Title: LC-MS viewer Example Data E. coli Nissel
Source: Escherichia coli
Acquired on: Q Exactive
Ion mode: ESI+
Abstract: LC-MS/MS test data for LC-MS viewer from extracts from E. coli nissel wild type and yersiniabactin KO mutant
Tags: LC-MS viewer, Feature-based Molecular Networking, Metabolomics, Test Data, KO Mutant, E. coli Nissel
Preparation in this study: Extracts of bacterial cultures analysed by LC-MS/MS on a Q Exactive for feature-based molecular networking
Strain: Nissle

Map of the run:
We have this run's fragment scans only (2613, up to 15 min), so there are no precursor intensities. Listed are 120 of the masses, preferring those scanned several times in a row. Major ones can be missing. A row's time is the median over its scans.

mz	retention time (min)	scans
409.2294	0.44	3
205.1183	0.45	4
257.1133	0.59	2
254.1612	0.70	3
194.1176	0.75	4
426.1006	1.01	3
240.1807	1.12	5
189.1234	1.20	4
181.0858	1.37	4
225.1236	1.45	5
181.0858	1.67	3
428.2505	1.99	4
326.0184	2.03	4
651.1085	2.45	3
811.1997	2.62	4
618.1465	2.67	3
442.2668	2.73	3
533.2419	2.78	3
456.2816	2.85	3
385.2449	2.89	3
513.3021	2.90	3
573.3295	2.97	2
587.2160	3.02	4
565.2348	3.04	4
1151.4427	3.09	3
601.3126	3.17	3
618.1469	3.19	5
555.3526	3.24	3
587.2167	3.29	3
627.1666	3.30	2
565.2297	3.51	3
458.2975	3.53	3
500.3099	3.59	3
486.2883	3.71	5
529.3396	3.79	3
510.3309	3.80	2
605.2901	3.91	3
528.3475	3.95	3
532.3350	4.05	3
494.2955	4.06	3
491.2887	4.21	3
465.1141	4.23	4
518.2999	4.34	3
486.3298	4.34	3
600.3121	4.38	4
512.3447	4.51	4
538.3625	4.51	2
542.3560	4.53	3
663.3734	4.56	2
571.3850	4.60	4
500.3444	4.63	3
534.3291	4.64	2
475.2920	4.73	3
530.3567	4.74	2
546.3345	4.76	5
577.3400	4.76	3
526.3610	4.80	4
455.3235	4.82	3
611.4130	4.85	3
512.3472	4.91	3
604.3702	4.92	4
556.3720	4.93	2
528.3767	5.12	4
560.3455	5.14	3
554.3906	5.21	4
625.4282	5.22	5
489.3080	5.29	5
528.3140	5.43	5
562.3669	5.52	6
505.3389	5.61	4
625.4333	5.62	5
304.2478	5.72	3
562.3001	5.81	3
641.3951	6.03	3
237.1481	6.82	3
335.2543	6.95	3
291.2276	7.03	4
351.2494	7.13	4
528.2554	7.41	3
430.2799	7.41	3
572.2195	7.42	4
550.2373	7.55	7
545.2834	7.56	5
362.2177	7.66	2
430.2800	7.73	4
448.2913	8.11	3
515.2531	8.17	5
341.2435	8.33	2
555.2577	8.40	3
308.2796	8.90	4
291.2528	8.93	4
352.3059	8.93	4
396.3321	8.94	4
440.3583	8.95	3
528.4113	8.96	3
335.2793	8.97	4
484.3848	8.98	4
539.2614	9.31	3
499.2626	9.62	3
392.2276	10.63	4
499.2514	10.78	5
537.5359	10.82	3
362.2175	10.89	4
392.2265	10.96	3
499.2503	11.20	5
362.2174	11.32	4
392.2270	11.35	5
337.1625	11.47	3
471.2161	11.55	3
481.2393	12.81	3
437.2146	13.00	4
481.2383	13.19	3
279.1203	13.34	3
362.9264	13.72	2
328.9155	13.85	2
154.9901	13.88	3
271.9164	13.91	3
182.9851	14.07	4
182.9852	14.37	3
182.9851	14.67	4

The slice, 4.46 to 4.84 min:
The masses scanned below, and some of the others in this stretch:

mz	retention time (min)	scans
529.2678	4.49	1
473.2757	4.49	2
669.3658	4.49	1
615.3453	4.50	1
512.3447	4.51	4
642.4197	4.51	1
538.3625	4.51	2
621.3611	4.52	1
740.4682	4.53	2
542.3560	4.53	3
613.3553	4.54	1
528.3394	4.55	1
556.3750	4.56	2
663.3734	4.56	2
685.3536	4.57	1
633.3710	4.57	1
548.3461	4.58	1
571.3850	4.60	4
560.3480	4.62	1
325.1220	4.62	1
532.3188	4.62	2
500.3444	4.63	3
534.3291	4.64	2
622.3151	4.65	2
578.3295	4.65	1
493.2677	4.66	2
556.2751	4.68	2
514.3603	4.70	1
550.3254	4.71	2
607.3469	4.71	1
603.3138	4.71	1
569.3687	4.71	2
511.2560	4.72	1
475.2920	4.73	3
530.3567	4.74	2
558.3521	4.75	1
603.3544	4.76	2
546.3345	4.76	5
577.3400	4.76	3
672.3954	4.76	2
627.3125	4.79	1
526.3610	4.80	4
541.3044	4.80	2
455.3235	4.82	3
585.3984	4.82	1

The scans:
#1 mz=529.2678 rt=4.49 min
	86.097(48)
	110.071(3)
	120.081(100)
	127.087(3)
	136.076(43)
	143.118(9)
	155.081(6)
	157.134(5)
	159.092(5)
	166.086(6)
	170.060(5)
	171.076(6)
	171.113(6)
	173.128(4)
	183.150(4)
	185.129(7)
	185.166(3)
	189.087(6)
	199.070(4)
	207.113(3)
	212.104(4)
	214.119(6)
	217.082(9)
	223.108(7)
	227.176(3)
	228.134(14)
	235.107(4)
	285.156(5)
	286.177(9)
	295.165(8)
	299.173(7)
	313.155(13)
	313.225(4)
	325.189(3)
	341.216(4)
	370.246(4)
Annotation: Fragments with one fitting formula: 171.113 C8H15N2O2+, 171.076 C7H11N2O3+, 166.086 C9H12NO2+, 159.092 C10H11N2+, 157.134 C8H17N2O+, 155.081 C7H11N2O2+, 143.118 C7H15N2O+, 136.076 C8H10NO+, 120.081 C8H10N+, 86.097 C5H12N+. Candidate ion formulas, none certain: C30H38N2NaO5+ 0.10.

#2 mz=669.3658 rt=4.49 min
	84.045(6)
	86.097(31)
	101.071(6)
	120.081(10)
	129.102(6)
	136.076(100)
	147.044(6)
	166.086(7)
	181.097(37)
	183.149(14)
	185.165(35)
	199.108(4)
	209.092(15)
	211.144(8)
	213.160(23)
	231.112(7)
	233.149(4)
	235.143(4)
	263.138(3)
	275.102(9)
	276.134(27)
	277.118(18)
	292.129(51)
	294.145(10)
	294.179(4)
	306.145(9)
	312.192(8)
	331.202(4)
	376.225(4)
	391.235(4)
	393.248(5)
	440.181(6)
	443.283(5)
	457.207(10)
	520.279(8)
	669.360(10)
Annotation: Fragments with one fitting formula: 166.086 C9H12NO2+, 136.076 C8H10NO+, 129.102 C6H13N2O+, 120.081 C8H10N+, 101.071 C4H9N2O+, 86.097 C5H12N+, 84.045 C4H6NO+.

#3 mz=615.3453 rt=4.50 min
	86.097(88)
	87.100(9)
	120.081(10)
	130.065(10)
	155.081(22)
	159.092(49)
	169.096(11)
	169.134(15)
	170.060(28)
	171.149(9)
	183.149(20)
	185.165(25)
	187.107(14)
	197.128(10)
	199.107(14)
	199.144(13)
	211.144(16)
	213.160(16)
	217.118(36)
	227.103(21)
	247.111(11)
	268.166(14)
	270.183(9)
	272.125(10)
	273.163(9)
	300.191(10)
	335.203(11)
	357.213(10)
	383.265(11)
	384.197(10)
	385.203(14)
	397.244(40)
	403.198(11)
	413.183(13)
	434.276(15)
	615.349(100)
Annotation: Fragments with one fitting formula: 171.149 C9H19N2O+, 169.134 C9H17N2O+, 159.092 C10H11N2+, 155.081 C7H11N2O2+, 130.065 C9H8N+, 120.081 C8H10N+, 86.097 C5H12N+.

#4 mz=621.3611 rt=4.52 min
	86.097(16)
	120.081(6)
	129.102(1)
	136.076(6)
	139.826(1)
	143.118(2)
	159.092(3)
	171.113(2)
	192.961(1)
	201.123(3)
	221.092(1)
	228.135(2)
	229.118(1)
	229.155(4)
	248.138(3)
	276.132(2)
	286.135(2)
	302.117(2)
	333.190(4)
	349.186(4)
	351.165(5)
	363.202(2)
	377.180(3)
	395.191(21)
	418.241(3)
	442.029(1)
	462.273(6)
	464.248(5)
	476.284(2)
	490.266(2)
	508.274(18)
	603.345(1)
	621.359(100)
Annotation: Fragments with one fitting formula: 171.113 C8H15N2O2+, 143.118 C7H15N2O+, 136.076 C8H10NO+, 129.102 C6H13N2O+, 120.081 C8H10N+, 86.097 C5H12N+.

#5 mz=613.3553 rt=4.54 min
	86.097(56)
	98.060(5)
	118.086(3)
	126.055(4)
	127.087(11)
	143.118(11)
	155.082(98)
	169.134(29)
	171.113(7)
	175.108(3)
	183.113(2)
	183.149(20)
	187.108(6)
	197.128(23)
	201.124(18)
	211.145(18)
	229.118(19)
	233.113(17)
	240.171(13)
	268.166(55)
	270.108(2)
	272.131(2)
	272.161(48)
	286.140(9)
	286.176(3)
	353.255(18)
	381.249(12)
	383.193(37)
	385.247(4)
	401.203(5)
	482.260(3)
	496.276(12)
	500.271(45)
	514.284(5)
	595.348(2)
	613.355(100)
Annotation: C28H49N6O9+; most likely C28H48N6O9 as [M+H]+. No structure assigned.
Peak formulas, by exact mass: m/z 86.097 C5H12N+; m/z 98.060 C5H8NO+; m/z 127.087 C6H11N2O+; m/z 143.118 C7H15N2O+; m/z 155.082 C7H11N2O2+; m/z 169.134 C9H17N2O+; m/z 171.113 C8H15N2O2+; m/z 183.149 C10H19N2O+; m/z 187.108 C8H15N2O3+; m/z 197.128 C10H17N2O2+; m/z 201.124 C9H17N2O3+; m/z 211.145 C11H19N2O2+; m/z 229.118 C10H17N2O4+; m/z 233.113 C9H17N2O5+; m/z 240.171 C12H22N3O2+; m/z 268.166 C13H22N3O3+; m/z 272.161 C12H22N3O4+; m/z 286.140 C12H20N3O5+; m/z 353.255 C18H33N4O3+; m/z 383.193 C17H27N4O6+; m/z 401.203 C17H29N4O7+; m/z 496.276 C23H38N5O7+; m/z 500.271 C22H38N5O8+; m/z 613.355 precursor

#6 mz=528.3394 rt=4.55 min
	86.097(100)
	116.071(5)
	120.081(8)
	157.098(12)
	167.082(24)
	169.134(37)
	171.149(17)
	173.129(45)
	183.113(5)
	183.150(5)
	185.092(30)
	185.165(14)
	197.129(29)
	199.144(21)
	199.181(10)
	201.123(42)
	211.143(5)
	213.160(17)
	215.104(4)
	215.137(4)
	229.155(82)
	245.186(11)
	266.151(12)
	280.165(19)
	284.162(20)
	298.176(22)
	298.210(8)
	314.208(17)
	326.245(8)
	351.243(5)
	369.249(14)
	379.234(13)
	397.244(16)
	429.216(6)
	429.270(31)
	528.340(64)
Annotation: C25H46N5O7+; most likely C25H45N5O7 as [M+H]+. No structure assigned.
Peak formulas, by exact mass: m/z 86.097 C5H12N+; m/z 116.071 C5H10NO2+; m/z 120.081 C8H10N+; m/z 157.098 C7H13N2O2+; m/z 167.082 C8H11N2O2+; m/z 169.134 C9H17N2O+; m/z 171.149 C9H19N2O+; m/z 173.129 C8H17N2O2+; m/z 183.113 C9H15N2O2+; m/z 183.150 C10H19N2O+; m/z 185.092 C8H13N2O3+; m/z 185.165 C10H21N2O+; m/z 197.129 C10H17N2O2+; m/z 199.144 C10H19N2O2+; m/z 199.181 C11H23N2O+; m/z 201.123 C9H17N2O3+; m/z 211.143 C11H19N2O2+; m/z 213.160 C11H21N2O2+; m/z 215.104 C9H15N2O4+; m/z 229.155 C11H21N2O3+; m/z 245.186 C12H25N2O3+; m/z 266.151 C15H22O4+•; m/z 280.165 C14H22N3O3+; m/z 284.162 C15H24O5+•; m/z 298.176 C14H24N3O4+; m/z 314.208 C15H28N3O4+; m/z 326.245 C17H32N3O3+; m/z 351.243 C23H31N2O+; m/z 369.249 C18H33N4O4+; m/z 379.234 C19H31N4O4+; m/z 397.244 C19H33N4O5+; m/z 429.270 C20H37N4O6+; m/z 528.340 precursor

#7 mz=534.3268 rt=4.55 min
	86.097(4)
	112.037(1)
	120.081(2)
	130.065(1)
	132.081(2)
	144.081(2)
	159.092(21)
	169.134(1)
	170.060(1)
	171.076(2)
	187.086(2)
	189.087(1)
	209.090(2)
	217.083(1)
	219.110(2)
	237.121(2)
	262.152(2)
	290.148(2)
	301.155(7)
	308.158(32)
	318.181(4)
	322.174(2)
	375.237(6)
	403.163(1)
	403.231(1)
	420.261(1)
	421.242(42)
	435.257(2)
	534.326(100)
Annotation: Tentative composition C25H45N5NaO6+. This ion alone may not settle the call.
Peak formulas, by exact mass: m/z 86.097 C5H12N+; m/z 120.081 C8H10N+; m/z 132.081 C9H10N+; m/z 144.081 C10H10N+; m/z 159.092 C10H11N2+; m/z 237.121 C10H18N2NaO3+; m/z 262.152 C12H21N3NaO2+; m/z 290.148 C13H21N3NaO3+; m/z 308.158 C13H23N3NaO4+; m/z 318.181 C17H24N3O3+; m/z 322.174 C14H25N3NaO4+; m/z 375.237 C18H32N4NaO3+; m/z 421.242 C19H34N4NaO5+; m/z 435.257 C20H36N4NaO5+; m/z 534.326 precursor

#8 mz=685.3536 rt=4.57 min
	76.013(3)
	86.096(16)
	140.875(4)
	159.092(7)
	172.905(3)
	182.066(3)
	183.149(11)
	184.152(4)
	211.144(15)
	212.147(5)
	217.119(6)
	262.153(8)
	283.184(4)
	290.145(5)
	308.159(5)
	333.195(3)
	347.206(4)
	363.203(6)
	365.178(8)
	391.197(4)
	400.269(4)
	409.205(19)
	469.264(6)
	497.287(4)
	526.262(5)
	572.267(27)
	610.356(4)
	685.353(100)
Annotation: C32H50N6NaO9+; most likely C32H50N6O9 as [M+Na]+. No structure assigned. Likely class: Polypeptides. This ion alone may not settle the call.
Peak formulas, by exact mass: m/z 86.096 C5H12N+; m/z 159.092 C10H11N2+; m/z 183.149 C10H19N2O+; m/z 211.144 C11H19N2O2+; m/z 217.119 C9H17N2O4+; m/z 262.153 C12H21N3NaO2+; m/z 308.159 C13H23N3NaO4+; m/z 363.203 C18H27N4O4+; m/z 469.264 C20H38N4NaO7+; m/z 572.267 C26H39N5NaO8+; m/z 610.356 C31H49N5NaO6+; m/z 685.353 precursor

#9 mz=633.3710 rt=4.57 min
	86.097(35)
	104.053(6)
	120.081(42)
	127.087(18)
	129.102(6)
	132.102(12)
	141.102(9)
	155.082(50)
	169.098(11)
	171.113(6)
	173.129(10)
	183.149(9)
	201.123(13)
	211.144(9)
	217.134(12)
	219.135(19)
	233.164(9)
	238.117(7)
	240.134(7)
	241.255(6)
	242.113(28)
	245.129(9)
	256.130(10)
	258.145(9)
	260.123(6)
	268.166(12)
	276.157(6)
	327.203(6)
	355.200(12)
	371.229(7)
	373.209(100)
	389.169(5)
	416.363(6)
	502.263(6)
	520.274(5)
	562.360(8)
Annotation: Fragments with one fitting formula: 173.129 C8H17N2O2+, 171.113 C8H15N2O2+, 169.098 C8H13N2O2+, 155.082 C7H11N2O2+, 141.102 C7H13N2O+, 132.102 C6H14NO2+, 129.102 C6H13N2O+, 127.087 C6H11N2O+, 120.081 C8H10N+, 86.097 C5H12N+. Candidate ion formulas, none certain: C29H53N4O11+ 0.09.

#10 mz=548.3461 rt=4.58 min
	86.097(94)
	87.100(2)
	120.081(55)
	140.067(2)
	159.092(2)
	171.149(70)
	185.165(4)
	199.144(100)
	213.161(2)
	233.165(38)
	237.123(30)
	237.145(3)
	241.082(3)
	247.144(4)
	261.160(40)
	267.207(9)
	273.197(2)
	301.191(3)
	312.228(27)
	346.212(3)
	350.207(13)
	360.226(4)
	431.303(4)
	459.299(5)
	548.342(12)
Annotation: Fragments with one fitting formula: 171.149 C9H19N2O+, 120.081 C8H10N+, 86.097 C5H12N+. Candidate ion formulas, none certain: C31H47N3NaO4+ 0.09.

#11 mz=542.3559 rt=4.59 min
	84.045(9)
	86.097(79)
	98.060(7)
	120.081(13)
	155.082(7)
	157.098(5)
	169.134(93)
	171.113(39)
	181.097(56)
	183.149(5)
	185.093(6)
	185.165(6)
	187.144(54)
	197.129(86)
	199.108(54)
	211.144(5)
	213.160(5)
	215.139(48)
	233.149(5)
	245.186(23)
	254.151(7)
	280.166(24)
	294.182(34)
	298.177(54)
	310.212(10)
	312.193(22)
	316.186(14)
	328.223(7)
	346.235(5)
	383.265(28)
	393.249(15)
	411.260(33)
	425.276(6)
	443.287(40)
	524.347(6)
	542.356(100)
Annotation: C26H48N5O7+; most likely C26H47N5O7 as [M+H]+. No structure assigned. A better scan would help confirm this.
Peak formulas, by exact mass: m/z 84.045 C4H6NO+; m/z 86.097 C5H12N+; m/z 98.060 C5H8NO+; m/z 120.081 C8H10N+; m/z 155.082 C7H11N2O2+; m/z 157.098 C7H13N2O2+; m/z 169.134 C9H17N2O+; m/z 171.113 C8H15N2O2+; m/z 181.097 C9H13N2O2+; m/z 183.149 C10H19N2O+; m/z 185.093 C8H13N2O3+; m/z 185.165 C10H21N2O+; m/z 187.144 C9H19N2O2+; m/z 197.129 C10H17N2O2+; m/z 199.108 C9H15N2O3+; m/z 211.144 C11H19N2O2+; m/z 213.160 C11H21N2O2+; m/z 215.139 C10H19N2O3+; m/z 233.149 C10H21N2O4+; m/z 245.186 C12H25N2O3+; m/z 280.166 C14H22N3O3+; m/z 294.182 C15H24N3O3+; m/z 298.177 C14H24N3O4+; m/z 310.212 C16H28N3O3+; m/z 312.193 C15H26N3O4+; m/z 316.186 C14H26N3O5+; m/z 328.223 C16H30N3O4+; m/z 383.265 C19H35N4O4+; m/z 393.249 C20H33N4O4+; m/z 411.260 C20H35N4O5+; m/z 425.276 C21H37N4O5+; m/z 443.287 C21H39N4O6+; m/z 542.356 precursor

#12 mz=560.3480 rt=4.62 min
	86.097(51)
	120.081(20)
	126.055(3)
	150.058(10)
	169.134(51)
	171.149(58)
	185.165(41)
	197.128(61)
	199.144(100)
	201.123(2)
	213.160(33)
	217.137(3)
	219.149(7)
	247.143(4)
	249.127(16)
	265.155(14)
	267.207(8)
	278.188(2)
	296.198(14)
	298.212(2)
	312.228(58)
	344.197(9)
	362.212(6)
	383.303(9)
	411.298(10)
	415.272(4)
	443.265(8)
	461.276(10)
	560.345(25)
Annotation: Fragments with one fitting formula: 171.149 C9H19N2O+, 169.134 C9H17N2O+, 120.081 C8H10N+, 86.097 C5H12N+. Candidate ion formulas, none certain: C34H46N3O4+ 0.25.

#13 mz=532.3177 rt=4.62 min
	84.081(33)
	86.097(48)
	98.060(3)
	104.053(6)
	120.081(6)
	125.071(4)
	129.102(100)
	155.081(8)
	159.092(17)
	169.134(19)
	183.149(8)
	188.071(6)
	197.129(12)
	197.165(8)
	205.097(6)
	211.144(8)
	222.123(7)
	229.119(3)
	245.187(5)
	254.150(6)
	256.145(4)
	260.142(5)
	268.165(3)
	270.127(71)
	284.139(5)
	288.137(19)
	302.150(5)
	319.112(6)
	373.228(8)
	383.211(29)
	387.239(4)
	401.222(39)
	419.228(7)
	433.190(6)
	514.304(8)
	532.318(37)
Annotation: Fragments with one fitting formula: 169.134 C9H17N2O+, 159.092 C10H11N2+, 155.081 C7H11N2O2+, 129.102 C6H13N2O+, 120.081 C8H10N+, 86.097 C5H12N+, 84.081 C5H10N+. Candidate ion formulas, none certain: C32H42N3O4+ 0.38.

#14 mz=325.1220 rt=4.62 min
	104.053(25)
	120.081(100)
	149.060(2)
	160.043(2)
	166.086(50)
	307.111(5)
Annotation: Likely N-formylmethionylphenylalanine, CSCCC(NC=O)C(=O)NC(Cc1ccccc1)C(=O)O or a close isomer (C15H20N2O4S, [M+H]+). Likely class: Carboxylic acids and derivatives.
Peak formulas, by exact mass: m/z 104.053 C4H10NS+; m/z 120.081 C8H10N+; m/z 166.086 C9H12NO2+; m/z 307.111 C15H19N2O3S+

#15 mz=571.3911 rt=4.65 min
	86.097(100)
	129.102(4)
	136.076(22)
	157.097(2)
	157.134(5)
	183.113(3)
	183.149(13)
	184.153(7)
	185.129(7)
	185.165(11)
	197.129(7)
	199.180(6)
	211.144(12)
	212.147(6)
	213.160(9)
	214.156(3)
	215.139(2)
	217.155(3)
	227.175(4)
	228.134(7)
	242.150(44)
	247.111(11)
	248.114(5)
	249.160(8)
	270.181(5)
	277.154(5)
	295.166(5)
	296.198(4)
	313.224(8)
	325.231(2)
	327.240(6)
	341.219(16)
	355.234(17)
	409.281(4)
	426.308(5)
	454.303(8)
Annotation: Fragments with one fitting formula: 157.134 C8H17N2O+, 136.076 C8H10NO+, 86.097 C5H12N+.

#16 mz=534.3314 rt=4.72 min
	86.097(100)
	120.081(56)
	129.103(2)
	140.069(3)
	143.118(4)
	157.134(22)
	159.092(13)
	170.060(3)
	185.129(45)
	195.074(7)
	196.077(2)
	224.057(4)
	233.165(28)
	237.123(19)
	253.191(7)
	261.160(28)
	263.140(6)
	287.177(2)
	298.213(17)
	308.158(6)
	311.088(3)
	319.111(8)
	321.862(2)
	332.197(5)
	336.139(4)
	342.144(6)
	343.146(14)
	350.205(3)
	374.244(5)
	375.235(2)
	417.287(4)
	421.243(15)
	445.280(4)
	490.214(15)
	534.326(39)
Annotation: Fragments with one fitting formula: 159.092 C10H11N2+, 157.134 C8H17N2O+, 120.081 C8H10N+, 86.097 C5H12N+.

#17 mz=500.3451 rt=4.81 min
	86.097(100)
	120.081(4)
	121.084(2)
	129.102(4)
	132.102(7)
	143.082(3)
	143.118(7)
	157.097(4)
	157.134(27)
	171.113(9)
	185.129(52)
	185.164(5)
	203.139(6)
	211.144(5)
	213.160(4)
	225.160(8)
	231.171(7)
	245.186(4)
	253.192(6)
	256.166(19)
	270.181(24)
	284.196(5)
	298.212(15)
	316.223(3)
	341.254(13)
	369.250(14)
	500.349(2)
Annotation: C24H46N5O6+; most likely C24H45N5O6 as [M+H]+. No structure assigned.
Peak formulas, by exact mass: m/z 86.097 C5H12N+; m/z 120.081 C8H10N+; m/z 132.102 C6H14NO2+; m/z 143.118 C7H15N2O+; m/z 157.097 C7H13N2O2+; m/z 157.134 C8H17N2O+; m/z 171.113 C8H15N2O2+; m/z 185.129 C9H17N2O2+; m/z 185.164 C10H21N2O+; m/z 203.139 C9H19N2O3+; m/z 211.144 C11H19N2O2+; m/z 225.160 C12H21N2O2+; m/z 231.171 C11H23N2O3+; m/z 245.186 C12H25N2O3+; m/z 253.192 C14H25N2O2+; m/z 256.166 C12H22N3O3+; m/z 270.181 C13H24N3O3+; m/z 284.196 C14H26N3O3+; m/z 298.212 C15H28N3O3+; m/z 341.254 C17H33N4O3+; m/z 369.250 C18H33N4O4+; m/z 500.349 precursor

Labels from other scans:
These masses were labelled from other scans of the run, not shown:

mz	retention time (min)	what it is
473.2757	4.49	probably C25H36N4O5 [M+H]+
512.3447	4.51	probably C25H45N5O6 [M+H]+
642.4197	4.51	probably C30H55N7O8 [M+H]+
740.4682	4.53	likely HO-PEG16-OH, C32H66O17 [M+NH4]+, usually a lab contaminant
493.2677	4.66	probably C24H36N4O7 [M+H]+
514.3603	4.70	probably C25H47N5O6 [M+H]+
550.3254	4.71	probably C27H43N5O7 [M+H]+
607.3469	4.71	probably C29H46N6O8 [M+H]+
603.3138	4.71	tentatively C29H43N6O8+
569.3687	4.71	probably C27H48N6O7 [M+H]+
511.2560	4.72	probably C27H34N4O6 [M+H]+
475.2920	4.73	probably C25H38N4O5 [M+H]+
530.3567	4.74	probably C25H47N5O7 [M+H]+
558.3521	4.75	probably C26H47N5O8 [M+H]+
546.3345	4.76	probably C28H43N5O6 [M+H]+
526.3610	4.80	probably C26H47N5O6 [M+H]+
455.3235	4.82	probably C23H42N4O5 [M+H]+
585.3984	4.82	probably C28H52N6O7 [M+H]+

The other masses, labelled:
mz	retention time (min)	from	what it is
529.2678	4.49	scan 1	unassigned
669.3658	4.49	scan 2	unassigned
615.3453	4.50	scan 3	unassigned
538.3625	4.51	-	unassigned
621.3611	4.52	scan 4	unassigned
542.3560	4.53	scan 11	probably C26H47N5O7 [M+H]+
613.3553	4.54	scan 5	probably C28H48N6O9 [M+H]+
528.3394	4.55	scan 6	probably C25H45N5O7 [M+H]+
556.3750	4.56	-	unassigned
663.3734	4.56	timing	probably [M+H]+ of the molecule that gives 685.3536 (C32H50N6O9)
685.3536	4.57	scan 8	probably C32H50N6O9 [M+Na]+
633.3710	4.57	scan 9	unassigned
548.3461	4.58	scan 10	unassigned
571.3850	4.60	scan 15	unassigned
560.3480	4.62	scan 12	unassigned
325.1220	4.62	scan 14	likely N-formylmethionylphenylalanine or an isomer, C15H20N2O4S [M+H]+
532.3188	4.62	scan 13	unassigned
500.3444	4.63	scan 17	probably C24H45N5O6 [M+H]+
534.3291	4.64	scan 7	tentatively C25H45N5NaO6+
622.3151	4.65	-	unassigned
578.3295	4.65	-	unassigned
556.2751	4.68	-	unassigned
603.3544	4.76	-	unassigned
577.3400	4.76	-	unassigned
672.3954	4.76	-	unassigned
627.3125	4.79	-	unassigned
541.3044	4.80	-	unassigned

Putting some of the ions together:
- At 4.57 min, 2 masses probably come from one molecule, C32H50N6O9: 685.3536 [M+Na]+ and 663.3734 [M+H]+.